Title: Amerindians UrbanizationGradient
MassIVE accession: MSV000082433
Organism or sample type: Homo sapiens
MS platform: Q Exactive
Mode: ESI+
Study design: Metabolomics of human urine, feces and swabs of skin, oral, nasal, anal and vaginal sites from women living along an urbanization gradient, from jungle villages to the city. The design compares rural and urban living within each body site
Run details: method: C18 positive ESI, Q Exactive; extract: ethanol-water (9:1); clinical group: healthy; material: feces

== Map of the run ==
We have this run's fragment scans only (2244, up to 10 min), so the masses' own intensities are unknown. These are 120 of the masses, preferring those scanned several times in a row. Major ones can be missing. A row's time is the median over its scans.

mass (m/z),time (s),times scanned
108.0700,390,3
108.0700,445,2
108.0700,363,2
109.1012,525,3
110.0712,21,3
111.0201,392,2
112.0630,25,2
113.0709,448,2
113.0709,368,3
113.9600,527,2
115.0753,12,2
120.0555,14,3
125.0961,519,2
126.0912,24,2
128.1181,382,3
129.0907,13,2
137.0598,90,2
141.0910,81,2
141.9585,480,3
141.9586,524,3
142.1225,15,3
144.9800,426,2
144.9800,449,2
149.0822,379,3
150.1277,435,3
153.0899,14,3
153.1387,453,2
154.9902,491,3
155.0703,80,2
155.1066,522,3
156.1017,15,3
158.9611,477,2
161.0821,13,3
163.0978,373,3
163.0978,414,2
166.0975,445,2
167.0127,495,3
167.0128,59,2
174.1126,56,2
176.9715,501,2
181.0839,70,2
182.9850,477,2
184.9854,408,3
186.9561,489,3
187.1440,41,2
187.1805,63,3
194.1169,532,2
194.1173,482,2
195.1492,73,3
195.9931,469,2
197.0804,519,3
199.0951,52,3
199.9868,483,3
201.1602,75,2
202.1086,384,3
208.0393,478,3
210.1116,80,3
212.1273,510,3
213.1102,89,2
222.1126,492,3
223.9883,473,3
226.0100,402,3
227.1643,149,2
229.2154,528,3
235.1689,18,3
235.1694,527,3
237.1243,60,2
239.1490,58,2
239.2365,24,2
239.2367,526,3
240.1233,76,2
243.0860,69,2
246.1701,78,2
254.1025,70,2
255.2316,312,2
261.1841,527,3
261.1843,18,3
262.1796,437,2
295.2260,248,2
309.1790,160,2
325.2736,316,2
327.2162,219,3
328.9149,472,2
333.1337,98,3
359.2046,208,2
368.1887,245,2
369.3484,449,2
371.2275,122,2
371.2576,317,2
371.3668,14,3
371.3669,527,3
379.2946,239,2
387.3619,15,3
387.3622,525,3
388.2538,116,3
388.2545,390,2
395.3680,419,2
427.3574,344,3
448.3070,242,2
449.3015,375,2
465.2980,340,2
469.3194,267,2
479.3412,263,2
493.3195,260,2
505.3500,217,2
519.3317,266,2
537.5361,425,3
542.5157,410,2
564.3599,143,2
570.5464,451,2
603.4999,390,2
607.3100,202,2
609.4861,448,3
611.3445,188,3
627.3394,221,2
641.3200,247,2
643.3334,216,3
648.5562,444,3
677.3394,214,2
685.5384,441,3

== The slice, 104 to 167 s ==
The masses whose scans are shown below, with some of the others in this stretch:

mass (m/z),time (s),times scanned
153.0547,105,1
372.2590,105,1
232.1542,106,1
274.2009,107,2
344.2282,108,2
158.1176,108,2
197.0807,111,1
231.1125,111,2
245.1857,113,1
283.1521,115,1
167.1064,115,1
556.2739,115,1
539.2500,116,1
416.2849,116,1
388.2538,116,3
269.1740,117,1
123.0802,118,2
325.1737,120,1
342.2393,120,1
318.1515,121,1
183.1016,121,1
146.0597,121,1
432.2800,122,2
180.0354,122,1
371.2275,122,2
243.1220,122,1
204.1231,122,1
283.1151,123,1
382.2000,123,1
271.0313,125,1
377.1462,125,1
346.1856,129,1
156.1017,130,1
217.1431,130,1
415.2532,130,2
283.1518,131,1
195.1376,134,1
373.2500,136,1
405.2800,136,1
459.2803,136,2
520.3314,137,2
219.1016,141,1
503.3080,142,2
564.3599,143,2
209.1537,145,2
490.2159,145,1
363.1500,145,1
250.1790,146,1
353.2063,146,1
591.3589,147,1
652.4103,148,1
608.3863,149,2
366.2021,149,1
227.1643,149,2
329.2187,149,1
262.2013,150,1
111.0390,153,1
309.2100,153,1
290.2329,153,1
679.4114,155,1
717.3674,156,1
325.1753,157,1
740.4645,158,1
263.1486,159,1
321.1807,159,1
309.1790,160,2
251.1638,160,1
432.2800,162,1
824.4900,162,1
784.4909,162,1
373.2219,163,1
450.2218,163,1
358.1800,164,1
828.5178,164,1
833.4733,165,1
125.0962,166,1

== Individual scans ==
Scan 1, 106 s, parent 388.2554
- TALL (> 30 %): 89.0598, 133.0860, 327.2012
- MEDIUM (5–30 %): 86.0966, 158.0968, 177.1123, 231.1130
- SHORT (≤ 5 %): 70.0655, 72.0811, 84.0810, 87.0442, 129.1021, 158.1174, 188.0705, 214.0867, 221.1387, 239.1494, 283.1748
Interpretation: [M+NH4]+ of C16H34O9, probably Octaethylene glycol, OCCOCCOCCOCCOCCOCCOCCOCCO. Confidence 0.86. Likely class: Organooxygen compounds.
Possible structures for C16H34O9 [M+NH4]+ (probability): Octaethylene glycol, OCCOCCOCCOCCOCCOCCOCCOCCO: 86%; none of these: 14%
Peak assignments: 327.2012: C14H31O8+ (piece *OCCOCCOCCOCCOCCOCCOCCO); 177.1123: C8H17O4+ (piece *CCOCCOCCOCCO); 158.1174: C8H16NO2+; 158.0968: C11H12N+; 133.0860: C6H13O3+ (piece *CCOCCOCCO); 89.0598: C4H9O2+ (piece *CCOCCO)

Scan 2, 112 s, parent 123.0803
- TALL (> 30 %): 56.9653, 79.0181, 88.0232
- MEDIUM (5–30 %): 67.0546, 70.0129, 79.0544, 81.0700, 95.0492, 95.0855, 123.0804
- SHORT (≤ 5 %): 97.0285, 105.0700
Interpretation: Ion C8H11O+, likely [M+H]+ of C8H10O; structure open. Confidence 0.98.
Peak assignments: 123.0804: C8H11O+ precursor; 95.0855: C7H11+ loss of CO; 95.0492: C6H7O+ loss of C2H4; 81.0700: C6H9+ loss of C2H2O; 79.0544: C6H7+ loss of C2H4O; 79.0181: C5H3O+ loss of C3H8; 67.0546: C5H7+ loss of C3H4O

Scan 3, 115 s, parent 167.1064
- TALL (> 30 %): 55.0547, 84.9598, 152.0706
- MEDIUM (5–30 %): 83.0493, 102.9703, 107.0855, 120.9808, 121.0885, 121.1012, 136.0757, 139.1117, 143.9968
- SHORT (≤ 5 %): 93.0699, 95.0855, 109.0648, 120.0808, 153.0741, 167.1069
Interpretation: Ion formula probably C10H15O2+. Much of the strong signal is not assigned to this ion.

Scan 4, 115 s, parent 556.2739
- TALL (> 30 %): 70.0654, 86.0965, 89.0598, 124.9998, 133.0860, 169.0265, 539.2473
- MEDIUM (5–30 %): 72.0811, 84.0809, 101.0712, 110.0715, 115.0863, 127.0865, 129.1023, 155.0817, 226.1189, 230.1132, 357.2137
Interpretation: Ion formula probably C20H47NO14P+. This ion alone may not settle the call. Confidence 0.85.
Peak assignments: 539.2473: C20H44O14P+ loss of NH3; 357.2137: C15H33O9+; 226.1189: C8H21NO4P+; 169.0265: C4H10O5P+; 133.0860: C6H13O3+; 124.9998: C2H6O4P+; 89.0598: C4H9O2+

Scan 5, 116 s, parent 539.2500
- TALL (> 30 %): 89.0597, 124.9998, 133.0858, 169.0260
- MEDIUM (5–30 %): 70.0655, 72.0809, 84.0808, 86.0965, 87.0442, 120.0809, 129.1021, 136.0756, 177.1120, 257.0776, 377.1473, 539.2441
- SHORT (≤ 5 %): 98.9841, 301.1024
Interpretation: By mass alone: 120.0809 C8H10N+, 89.0597 C4H9O2+, 87.0442 C4H7O2+, 86.0965 C5H12N+, 84.0808 C5H10N+, 72.0809 C4H10N+, 70.0655 C4H8N+. No confident formula. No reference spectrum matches.

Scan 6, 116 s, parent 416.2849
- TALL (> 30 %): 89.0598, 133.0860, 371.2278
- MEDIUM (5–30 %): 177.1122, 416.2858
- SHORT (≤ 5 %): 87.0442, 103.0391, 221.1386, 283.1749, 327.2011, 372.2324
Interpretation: Ion C18H42NO9+, likely [M+NH4]+ of C18H38O9; structure open. Confidence 0.84. Likely class: Organooxygen compounds.
Possible structures for C18H38O9 [M+NH4]+ (probability): 3,6,9,12,15,18,21,24-octaoxahexacosan-1-ol, CCOCCOCCOCCOCCOCCOCCOCCOCCO: 41%; none of these: 59%
Peak assignments: 416.2858: C18H42NO9+ precursor; 371.2278: C16H35O9+ loss of C2H7N; 221.1386: C10H21O5+; 177.1122: C8H17O4+; 133.0860: C6H13O3+; 89.0598: C4H9O2+; 87.0442: C4H7O2+

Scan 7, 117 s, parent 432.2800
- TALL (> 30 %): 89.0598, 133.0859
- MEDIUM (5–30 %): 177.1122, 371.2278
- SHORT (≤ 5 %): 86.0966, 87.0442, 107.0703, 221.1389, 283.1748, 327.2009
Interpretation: [M+NH4]+ of C18H38O10, probably Nonaethylene glycol, OCCOCCOCCOCCOCCOCCOCCOCCOCCO. Confidence 0.86.
Possible structures for C18H38O10 [M+NH4]+ (probability): Nonaethylene glycol, OCCOCCOCCOCCOCCOCCOCCOCCOCCO: 86%; none of these: 14%
Peak assignments: 371.2278: C16H35O9+ (piece *OCCOCCOCCOCCOCCOCCOCCOCCO); 177.1122: C8H17O4+ (piece *CCOCCOCCOCCO); 133.0859: C6H13O3+ (piece *CCOCCOCCO); 89.0598: C4H9O2+ (piece *CCOCCO)

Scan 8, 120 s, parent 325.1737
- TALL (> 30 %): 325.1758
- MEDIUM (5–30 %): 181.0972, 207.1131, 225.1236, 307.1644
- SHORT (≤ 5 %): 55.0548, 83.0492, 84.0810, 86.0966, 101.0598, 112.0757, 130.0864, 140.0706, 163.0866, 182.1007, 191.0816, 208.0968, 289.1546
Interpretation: Ion formula probably C16H25N2O5+. Confidence 0.80.
Peak assignments: 325.1758: C16H25N2O5+ precursor; 307.1644: C16H23N2O4+ loss of H2O; 289.1546: C16H21N2O3+ loss of 2 H2O; 225.1236: C11H17N2O3+; 208.0968: C11H14NO3+; 207.1131: C11H15N2O2+; 191.0816: C10H11N2O2+; 181.0972: C9H13N2O2+; 163.0866: C9H11N2O+; 140.0706: C7H10NO2+; 130.0864: C6H12NO2+; 112.0757: C6H10NO+; 101.0598: C5H9O2+; 86.0966: C5H12N+; 84.0810: C5H10N+; 83.0492: C5H7O+; 55.0548: C4H7+

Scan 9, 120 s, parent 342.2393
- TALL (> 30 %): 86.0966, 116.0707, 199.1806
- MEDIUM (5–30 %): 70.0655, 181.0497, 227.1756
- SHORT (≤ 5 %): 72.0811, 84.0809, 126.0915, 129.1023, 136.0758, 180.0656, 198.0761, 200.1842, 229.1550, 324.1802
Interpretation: [M+H]+ of C17H31N3O4; a weak lead is Ile-Ile-Pro, CCC(C)C(N)C(=O)NC(C(=O)N1CCCC1C(=O)O)C(C)CC or something close to it. Confidence 0.53. Likely class: Carboxylic acids and derivatives.
Possible structures for C17H31N3O4 [M+H]+ (probability): Ile-Ile-Pro, CCC(C)C(N)C(=O)NC(C(=O)N1CCCC1C(=O)O)C(C)CC: 25%; Ile-Leu-Pro, CCC(C)C(N)C(=O)NC(CC(C)C)C(=O)N1CCCC1C(=O)O: 8%; Leu-Ile-Pro, CCC(C)C(NC(=O)C(N)CC(C)C)C(=O)N1CCCC1C(=O)O: 5%; Leu-Leu-Pro, CC(C)CC(N)C(=O)NC(CC(C)C)C(=O)N1CCCC1C(=O)O: 5%; none of these: 57%
Peak assignments: 227.1756: C12H23N2O2+; 199.1806: C11H23N2O+; 181.0497: C9H9O4+; 116.0707: C5H10NO2+; 86.0966: C5H12N+; 84.0809: C5H10N+; 72.0811: C4H10N+; 70.0655: C4H8N+

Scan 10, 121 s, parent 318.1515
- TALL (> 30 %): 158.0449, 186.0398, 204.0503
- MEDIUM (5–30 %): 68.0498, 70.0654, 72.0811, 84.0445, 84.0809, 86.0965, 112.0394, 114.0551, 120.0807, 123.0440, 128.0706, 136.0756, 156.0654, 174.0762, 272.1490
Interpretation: Ion formula probably C14H24NO7+. Confidence 0.71.
Peak assignments: 272.1490: C13H22NO5+ loss of CH2O2; 204.0503: C7H10NO6+; 186.0398: C7H8NO5+; 174.0762: C7H12NO4+; 158.0449: C6H8NO4+; 156.0654: C7H10NO3+; 136.0756: C8H10NO+; 128.0706: C6H10NO2+; 123.0440: C7H7O2+; 120.0807: C8H10N+; 114.0551: C5H8NO2+; 112.0394: C5H6NO2+; 86.0965: C5H12N+; 84.0809: C5H10N+; 84.0445: C4H6NO+; 72.0811: C4H10N+; 70.0654: C4H8N+; 68.0498: C4H6N+

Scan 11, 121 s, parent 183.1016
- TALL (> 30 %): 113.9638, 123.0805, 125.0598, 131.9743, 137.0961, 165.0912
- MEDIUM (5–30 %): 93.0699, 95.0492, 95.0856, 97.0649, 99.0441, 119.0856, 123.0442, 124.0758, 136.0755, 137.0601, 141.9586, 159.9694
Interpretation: The ion is C10H15O3+. Confidence 0.99.
Peak assignments: 165.0912: C10H13O2+ loss of H2O; 137.0961: C9H13O+ loss of CH2O2; 137.0601: C8H9O2+ loss of C2H6O; 125.0598: C7H9O2+ loss of C3H6O; 123.0805: C8H11O+ loss of C2H4O2; 123.0442: C7H7O2+ loss of C3H8O; 119.0856: C9H11+ loss of CH2O2 + H2O; 99.0441: C5H7O2+ loss of C5H8O; 97.0649: C6H9O+ loss of C4H6O2; 95.0856: C7H11+ loss of C3H4O3; 95.0492: C6H7O+ loss of C4H8O2; 93.0699: C7H9+ loss of C3H6O3

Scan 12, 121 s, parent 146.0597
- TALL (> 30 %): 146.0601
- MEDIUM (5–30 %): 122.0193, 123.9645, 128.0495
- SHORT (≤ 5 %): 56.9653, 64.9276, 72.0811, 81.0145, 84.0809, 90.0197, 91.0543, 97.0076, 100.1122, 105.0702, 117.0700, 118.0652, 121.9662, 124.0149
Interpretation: Ion formula probably C9H8NO+.

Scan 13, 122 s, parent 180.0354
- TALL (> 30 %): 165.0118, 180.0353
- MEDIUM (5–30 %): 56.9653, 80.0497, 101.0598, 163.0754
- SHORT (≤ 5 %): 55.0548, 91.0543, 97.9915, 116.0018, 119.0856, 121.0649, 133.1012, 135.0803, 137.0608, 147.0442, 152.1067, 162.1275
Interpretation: No confident formula. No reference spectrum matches.

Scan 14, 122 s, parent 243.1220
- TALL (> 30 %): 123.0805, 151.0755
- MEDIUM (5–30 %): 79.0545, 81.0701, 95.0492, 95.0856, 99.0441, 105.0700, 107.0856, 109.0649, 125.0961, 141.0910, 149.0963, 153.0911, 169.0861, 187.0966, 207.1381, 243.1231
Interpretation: Ion C12H19O5+, likely [M+H]+ of C12H18O5; structure open. Confidence 0.85.
Peak assignments: 243.1231: C12H19O5+ precursor; 187.0966: C9H15O4+ loss of C3H4O; 169.0861: C9H13O3+ loss of C3H6O2; 153.0911: C9H13O2+ loss of C3H6O3; 151.0755: C9H11O2+ loss of C3H8O3; 149.0963: C10H13O+ loss of C2H6O4; 141.0910: C8H13O2+; 125.0961: C8H13O+; 123.0805: C8H11O+; 109.0649: C7H9O+; 107.0856: C8H11+; 105.0700: C8H9+; 99.0441: C5H7O2+; 95.0856: C7H11+; 95.0492: C6H7O+; 81.0701: C6H9+; 79.0545: C6H7+

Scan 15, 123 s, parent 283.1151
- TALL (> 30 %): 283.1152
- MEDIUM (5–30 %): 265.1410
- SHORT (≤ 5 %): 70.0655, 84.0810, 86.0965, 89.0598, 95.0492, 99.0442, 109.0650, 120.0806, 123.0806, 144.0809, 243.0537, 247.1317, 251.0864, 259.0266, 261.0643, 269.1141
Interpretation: By mass alone: 144.0809 C10H10N+, 120.0806 C8H10N+, 89.0598 C4H9O2+, 86.0965 C5H12N+, 84.0810 C5H10N+, 70.0655 C4H8N+. No confident formula. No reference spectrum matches.

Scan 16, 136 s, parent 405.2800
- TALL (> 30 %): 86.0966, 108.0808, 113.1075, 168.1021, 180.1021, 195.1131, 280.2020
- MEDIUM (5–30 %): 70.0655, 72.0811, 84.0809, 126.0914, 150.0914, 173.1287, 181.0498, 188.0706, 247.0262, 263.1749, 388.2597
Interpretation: By mass alone: 113.1075 C6H13N2+, 108.0808 C7H10N+, 86.0966 C5H12N+, 84.0809 C5H10N+, 72.0811 C4H10N+, 70.0655 C4H8N+. No confident formula. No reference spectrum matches.

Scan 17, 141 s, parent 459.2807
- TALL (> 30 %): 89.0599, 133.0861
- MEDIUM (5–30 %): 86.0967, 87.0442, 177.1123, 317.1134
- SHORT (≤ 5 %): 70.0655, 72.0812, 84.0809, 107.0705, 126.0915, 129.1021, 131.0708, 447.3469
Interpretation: By mass alone: 89.0599 C4H9O2+, 87.0442 C4H7O2+, 86.0967 C5H12N+. No confident formula. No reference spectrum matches.

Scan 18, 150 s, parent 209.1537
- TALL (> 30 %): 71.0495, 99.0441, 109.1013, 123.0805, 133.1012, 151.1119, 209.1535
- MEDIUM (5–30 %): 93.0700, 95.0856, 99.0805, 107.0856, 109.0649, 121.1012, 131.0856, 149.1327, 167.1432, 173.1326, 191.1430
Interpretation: The ion is C13H21O2+. Confidence 1.00.
Peak assignments: 209.1535: C13H21O2+ precursor; 191.1430: C13H19O+ loss of H2O; 173.1326: C13H17+ loss of 2 H2O; 167.1432: C11H19O+ loss of C2H2O; 151.1119: C10H15O+ loss of C3H6O; 149.1327: C11H17+ loss of C2H4O2; 133.1012: C10H13+ loss of C3H8O2; 131.0856: C10H11+; 123.0805: C8H11O+ loss of C5H10O; 109.1013: C8H13+; 109.0649: C7H9O+; 107.0856: C8H11+; 99.0805: C6H11O+; 99.0441: C5H7O2+; 95.0856: C7H11+; 93.0700: C7H9+; 71.0495: C4H7O+

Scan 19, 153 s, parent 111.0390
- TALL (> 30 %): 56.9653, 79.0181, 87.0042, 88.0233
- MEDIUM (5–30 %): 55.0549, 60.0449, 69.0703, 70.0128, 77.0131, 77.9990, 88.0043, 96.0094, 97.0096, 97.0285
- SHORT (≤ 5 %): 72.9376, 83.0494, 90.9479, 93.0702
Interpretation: By mass alone: 60.0449 C2H6NO+. No confident formula. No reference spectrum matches.

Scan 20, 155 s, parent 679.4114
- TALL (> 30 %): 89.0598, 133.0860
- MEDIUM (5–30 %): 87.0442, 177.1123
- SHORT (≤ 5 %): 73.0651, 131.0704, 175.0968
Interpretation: [M+H]+ of C30H62O16, probably HO-PEG15-OH, OCCOCCOCCOCCOCCOCCOCCOCCOCCOCCOCCOCCOCCOCCOCCO. Confidence 0.86. Likely class: Organooxygen compounds.
Possible structures for C30H62O16 [M+H]+ (probability): HO-PEG15-OH, OCCOCCOCCOCCOCCOCCOCCOCCOCCOCCOCCOCCOCCOCCOCCO: 86%; none of these: 14%
Peak assignments: 177.1123: C8H17O4+ (piece *CCOCCOCCOCCO); 133.0860: C6H13O3+ (piece *CCOCCOCCO); 89.0598: C4H9O2+ (piece *CCOCCO); 87.0442: C4H7O2+

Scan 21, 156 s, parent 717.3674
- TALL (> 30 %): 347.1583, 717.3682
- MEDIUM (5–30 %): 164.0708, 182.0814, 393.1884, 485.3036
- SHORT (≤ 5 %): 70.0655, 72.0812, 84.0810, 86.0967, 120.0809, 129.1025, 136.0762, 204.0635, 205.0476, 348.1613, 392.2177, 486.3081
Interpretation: Appears at about the same time as scan 20, and together they fit one molecule, C30H62O16, as [M+H]+ there and [M+K]+ here. Without that clue: By mass alone: 86.0967 C5H12N+, 84.0810 C5H10N+, 72.0812 C4H10N+, 70.0655 C4H8N+. No confident formula. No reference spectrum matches.

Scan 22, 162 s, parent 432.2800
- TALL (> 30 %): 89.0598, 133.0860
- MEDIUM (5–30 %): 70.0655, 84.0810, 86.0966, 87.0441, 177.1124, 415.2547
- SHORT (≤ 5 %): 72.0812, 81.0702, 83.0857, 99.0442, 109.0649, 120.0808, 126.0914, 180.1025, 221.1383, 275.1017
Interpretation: [M+NH4]+ of C18H38O10, probably Nonaethylene glycol, OCCOCCOCCOCCOCCOCCOCCOCCOCCO. Confidence 0.84. Likely class: Organooxygen compounds.
Possible structures for C18H38O10 [M+NH4]+ (probability): Nonaethylene glycol, OCCOCCOCCOCCOCCOCCOCCOCCOCCO: 84%; none of these: 16%
Peak assignments: 415.2547: C18H39O10+ loss of NH3; 177.1124: C8H17O4+ (piece *CCOCCOCCOCCO); 133.0860: C6H13O3+ (piece *CCOCCOCCO); 89.0598: C4H9O2+ (piece *CCOCCO); 87.0441: C4H7O2+

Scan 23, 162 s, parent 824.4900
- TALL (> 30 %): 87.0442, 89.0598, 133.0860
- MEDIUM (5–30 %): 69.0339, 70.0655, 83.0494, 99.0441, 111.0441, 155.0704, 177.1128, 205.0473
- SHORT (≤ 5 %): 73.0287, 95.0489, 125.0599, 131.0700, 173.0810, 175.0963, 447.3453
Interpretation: Ion formula probably C36H74NO19+. Confidence 0.59.
Possible structures for C36H70O19 [M+NH4]+ (probability): OCCOCCOCCOCCOCCOCCOCCOCCOC1COC2C(OCCOCCOCCOCCOCCOCCOCCO)COC12 (in silico): 9%; OCCOCCOCCOCCOCCOCCOCCOCCOCCOC1COC2C(OCCOCCOCCOCCOCCOCCO)COC12 (in silico): 3%; none of these: 88%
Peak assignments: 447.3453: C28H47O4+; 177.1128: C8H17O4+; 173.0810: C8H13O4+; 155.0704: C8H11O3+; 133.0860: C6H13O3+; 125.0599: C7H9O2+; 111.0441: C6H7O2+; 99.0441: C5H7O2+; 95.0489: C6H7O+; 89.0598: C4H9O2+; 87.0442: C4H7O2+; 83.0494: C5H7O+; 73.0287: C3H5O2+; 69.0339: C4H5O+

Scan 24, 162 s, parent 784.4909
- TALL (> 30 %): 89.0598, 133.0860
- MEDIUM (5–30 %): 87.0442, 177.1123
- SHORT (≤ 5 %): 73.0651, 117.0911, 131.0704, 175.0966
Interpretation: [M+NH4]+ of C34H70O18, probably HO-PEG17-OH, OCCOCCOCCOCCOCCOCCOCCOCCOCCOCCOCCOCCOCCOCCOCCOCCOCCO. Confidence 0.87.
Possible structures for C34H70O18 [M+NH4]+ (probability): HO-PEG17-OH, OCCOCCOCCOCCOCCOCCOCCOCCOCCOCCOCCOCCOCCOCCOCCOCCOCCO: 87%; none of these: 13%
Peak assignments: 177.1123: C8H17O4+ (piece *CCOCCOCCOCCO); 133.0860: C6H13O3+ (piece *CCOCCOCCO); 131.0704: C6H11O3+; 89.0598: C4H9O2+ (piece *CCOCCO); 87.0442: C4H7O2+

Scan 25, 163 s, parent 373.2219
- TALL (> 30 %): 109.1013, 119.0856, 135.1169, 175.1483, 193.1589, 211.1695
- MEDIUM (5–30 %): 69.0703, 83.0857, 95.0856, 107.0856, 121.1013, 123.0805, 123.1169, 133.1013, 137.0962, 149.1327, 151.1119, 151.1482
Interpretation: Ion C19H33O7+, likely [M+H]+ of C19H32O7; structure open. Confidence 0.98.
Possible structures for C19H32O7 [M+H]+ (probability): CC1=CC(=O)CC(C)(C)C1CCC(C)OC1OC(CO)C(O)C(O)C1O: 12%; none of these: 88%
Peak assignments: 211.1695: C13H23O2+; 193.1589: C13H21O+; 175.1483: C13H19+; 151.1482: C11H19+; 151.1119: C10H15O+; 149.1327: C11H17+; 137.0962: C9H13O+; 135.1169: C10H15+; 133.1013: C10H13+; 123.1169: C9H15+; 123.0805: C8H11O+; 119.0856: C9H11+; 109.1013: C8H13+; 107.0856: C8H11+; 95.0856: C7H11+; 83.0857: C6H11+; 69.0703: C5H9+

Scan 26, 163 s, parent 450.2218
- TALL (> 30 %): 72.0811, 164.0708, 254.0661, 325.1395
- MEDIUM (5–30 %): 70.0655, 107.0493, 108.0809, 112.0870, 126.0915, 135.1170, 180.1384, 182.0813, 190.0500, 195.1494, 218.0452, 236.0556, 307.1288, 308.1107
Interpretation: Ion C22H32N3O7+, likely [M+H]+ of C22H31N3O7; structure open. Confidence 0.76.
Peak assignments: 325.1395: C15H21N2O6+; 307.1288: C15H19N2O5+; 254.0661: C11H12NO6+; 236.0556: C11H10NO5+; 218.0452: C11H8NO4+; 195.1494: C11H19N2O+; 190.0500: C10H8NO3+; 182.0813: C9H12NO3+; 180.1384: C11H18NO+; 164.0708: C9H10NO2+; 135.1170: C10H15+; 126.0915: C7H12NO+; 112.0870: C5H10N3+; 108.0809: C7H10N+; 107.0493: C7H7O+; 72.0811: C4H10N+; 70.0655: C4H8N+

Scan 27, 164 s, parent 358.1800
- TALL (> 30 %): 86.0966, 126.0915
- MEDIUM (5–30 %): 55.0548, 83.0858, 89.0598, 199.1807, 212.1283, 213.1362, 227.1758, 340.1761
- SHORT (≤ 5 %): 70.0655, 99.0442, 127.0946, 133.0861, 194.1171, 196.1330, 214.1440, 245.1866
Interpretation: By mass alone: 89.0598 C4H9O2+, 86.0966 C5H12N+, 83.0858 C6H11+, 55.0548 C4H7+. Tentative formulas, best first: C16H28N3O4S+ 0.09. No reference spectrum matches.

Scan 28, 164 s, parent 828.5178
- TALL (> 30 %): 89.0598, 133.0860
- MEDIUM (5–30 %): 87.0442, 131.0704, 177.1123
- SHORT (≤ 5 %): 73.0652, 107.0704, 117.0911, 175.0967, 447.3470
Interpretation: [M+NH4]+ of C36H74O19, probably OCCOCCOCCOCCOCCOCCOCCOCCOCCOCCOCCOCCOCCOCCOCCOCCOCCOCCO. Confidence 0.70. Likely class: Organooxygen compounds.
Possible structures for C36H74O19 [M+NH4]+ (probability): OCCOCCOCCOCCOCCOCCOCCOCCOCCOCCOCCOCCOCCOCCOCCOCCOCCOCCO: 70%; none of these: 30%
Peak assignments: 177.1123: C8H17O4+ (piece *CCOCCOCCOCCO); 133.0860: C6H13O3+ (piece *CCOCCOCCO); 131.0704: C6H11O3+; 89.0598: C4H9O2+ (piece *CCOCCO); 87.0442: C4H7O2+

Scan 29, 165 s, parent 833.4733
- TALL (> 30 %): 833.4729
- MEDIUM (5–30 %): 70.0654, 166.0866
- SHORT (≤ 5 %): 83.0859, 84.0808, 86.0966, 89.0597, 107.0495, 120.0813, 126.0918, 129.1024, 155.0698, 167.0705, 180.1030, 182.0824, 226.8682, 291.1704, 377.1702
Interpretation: Comes out with scan 28, and the two masses fit one molecule, C36H74O19, as [M+NH4]+ there and [M+Na]+ here. Without that clue: By mass alone: 126.0918 C7H12NO+, 120.0813 C8H10N+, 89.0597 C4H9O2+, 86.0966 C5H12N+, 84.0808 C5H10N+, 83.0859 C6H11+, 70.0654 C4H8N+. No confident formula. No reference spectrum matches.

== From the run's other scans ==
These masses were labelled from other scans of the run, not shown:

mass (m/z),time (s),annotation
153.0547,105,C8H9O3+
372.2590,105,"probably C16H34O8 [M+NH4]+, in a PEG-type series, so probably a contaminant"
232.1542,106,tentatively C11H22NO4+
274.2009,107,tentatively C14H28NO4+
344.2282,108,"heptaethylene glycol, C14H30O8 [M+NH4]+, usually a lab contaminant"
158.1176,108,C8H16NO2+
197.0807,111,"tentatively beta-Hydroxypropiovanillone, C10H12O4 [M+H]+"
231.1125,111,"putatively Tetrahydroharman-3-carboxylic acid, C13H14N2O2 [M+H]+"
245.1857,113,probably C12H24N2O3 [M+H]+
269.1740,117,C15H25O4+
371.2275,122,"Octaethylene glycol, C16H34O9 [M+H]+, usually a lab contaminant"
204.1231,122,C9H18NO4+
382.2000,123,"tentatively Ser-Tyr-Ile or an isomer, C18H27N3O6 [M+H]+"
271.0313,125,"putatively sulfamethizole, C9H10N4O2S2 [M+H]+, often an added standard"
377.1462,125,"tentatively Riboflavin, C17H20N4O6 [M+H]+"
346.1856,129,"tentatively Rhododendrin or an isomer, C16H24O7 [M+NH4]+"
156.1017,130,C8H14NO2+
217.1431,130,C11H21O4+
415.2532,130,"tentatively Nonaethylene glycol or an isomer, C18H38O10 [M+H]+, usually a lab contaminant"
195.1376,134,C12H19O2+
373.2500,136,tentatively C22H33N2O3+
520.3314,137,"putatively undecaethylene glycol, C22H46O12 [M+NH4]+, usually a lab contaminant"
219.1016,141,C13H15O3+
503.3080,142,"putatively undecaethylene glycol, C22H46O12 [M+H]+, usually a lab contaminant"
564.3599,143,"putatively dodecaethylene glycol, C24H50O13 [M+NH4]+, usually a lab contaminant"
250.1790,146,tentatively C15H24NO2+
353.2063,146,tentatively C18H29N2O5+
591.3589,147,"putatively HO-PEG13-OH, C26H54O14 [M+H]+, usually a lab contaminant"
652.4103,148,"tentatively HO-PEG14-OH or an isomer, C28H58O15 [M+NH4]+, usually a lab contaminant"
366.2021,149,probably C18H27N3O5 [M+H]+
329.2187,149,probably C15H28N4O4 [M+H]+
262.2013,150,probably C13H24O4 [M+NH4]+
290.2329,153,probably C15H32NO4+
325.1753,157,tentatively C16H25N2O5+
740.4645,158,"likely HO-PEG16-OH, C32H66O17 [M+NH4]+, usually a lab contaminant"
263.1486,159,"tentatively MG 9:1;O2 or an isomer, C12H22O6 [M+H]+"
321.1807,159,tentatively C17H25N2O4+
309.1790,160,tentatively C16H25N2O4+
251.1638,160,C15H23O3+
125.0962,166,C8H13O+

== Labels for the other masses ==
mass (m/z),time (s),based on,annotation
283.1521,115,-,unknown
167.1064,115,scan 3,tentatively C10H15O2+ (the spectrum may be mixed)
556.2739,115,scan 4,tentatively C20H47NO14P+
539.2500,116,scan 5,unknown
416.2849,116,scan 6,"probably C18H38O9 [M+NH4]+, in a PEG-type series, so probably a contaminant"
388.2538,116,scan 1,"likely Octaethylene glycol, C16H34O9 [M+NH4]+, usually a lab contaminant"
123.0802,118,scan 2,probably C8H10O [M+H]+
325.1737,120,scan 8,tentatively C16H25N2O5+
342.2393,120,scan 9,"tentatively Ile-Ile-Pro or an isomer, C17H31N3O4 [M+H]+"
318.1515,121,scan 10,tentatively C14H24NO7+
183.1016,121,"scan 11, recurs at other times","C10H15O3+ (perhaps background, or a peak's tail)"
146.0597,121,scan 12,tentatively C9H8NO+
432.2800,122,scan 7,"likely Nonaethylene glycol, C18H38O10 [M+NH4]+, usually a lab contaminant"
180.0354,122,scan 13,unknown
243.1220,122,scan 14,probably C12H18O5 [M+H]+
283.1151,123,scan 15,unknown
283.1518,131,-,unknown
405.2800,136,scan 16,unknown
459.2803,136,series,"probably a PEG-type polymer or detergent, in a series 44.026 Da apart in neutral mass"
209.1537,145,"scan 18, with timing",probably [M+H-2H2O]+ of the molecule that gives 262.2013 (C13H24O4)
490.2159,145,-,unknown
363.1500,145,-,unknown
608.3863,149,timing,"probably [M+NH4]+ of the molecule that gives 591.3589 (putatively HO-PEG13-OH), usually a lab contaminant"
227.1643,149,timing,probably [M+H-H2O]+ of the molecule that gives 262.2013 (C13H24O4)
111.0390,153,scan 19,unknown
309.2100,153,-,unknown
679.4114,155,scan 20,"likely HO-PEG15-OH, C30H62O16 [M+H]+, usually a lab contaminant"
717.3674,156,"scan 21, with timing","probably [M+K]+ of the molecule that gives 679.4114 (likely HO-PEG15-OH), usually a lab contaminant"
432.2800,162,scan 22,"likely Nonaethylene glycol, C18H38O10 [M+NH4]+, usually a lab contaminant"
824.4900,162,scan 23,tentatively C36H74NO19+
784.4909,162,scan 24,"likely HO-PEG17-OH, C34H70O18 [M+NH4]+, usually a lab contaminant"
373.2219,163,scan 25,probably C19H32O7 [M+H]+
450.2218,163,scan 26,probably C22H31N3O7 [M+H]+
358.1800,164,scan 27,unknown
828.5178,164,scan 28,"likely OCCOCCOCCOCCOCCOCCOCCOCCOCCOCCOCCOCCOCCOCCOCCOCCOCCOCCO, C36H74O19 [M+NH4]+, usually a lab contaminant"
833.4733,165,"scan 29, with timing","probably [M+Na]+ of the molecule that gives 828.5178 (C36H74O19), usually a lab contaminant"

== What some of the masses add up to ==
- At 147 s, 2 masses probably come from one molecule, putatively HO-PEG13-OH (C26H54O14), usually a lab contaminant: 591.3589 [M+H]+ and 608.3863 [M+NH4]+.
- At 150 s, 3 masses probably come from one molecule, C13H24O4: 262.2013 [M+NH4]+, 227.1643 [M+H-H2O]+ and 209.1537 [M+H-2H2O]+.
- At 155 s, 2 masses probably come from one molecule, likely HO-PEG15-OH (C30H62O16), usually a lab contaminant: 679.4114 [M+H]+ and 717.3674 [M+K]+.
- At 164 s, 2 masses probably come from one molecule, likely OCCOCCOCCOCCOCCOCCOCCOCCOCCOCCOCCOCCOCCOCCOCCOCCOCCOCCO (C36H74O19), usually a lab contaminant: 828.5178 [M+NH4]+ and 833.4733 [M+Na]+.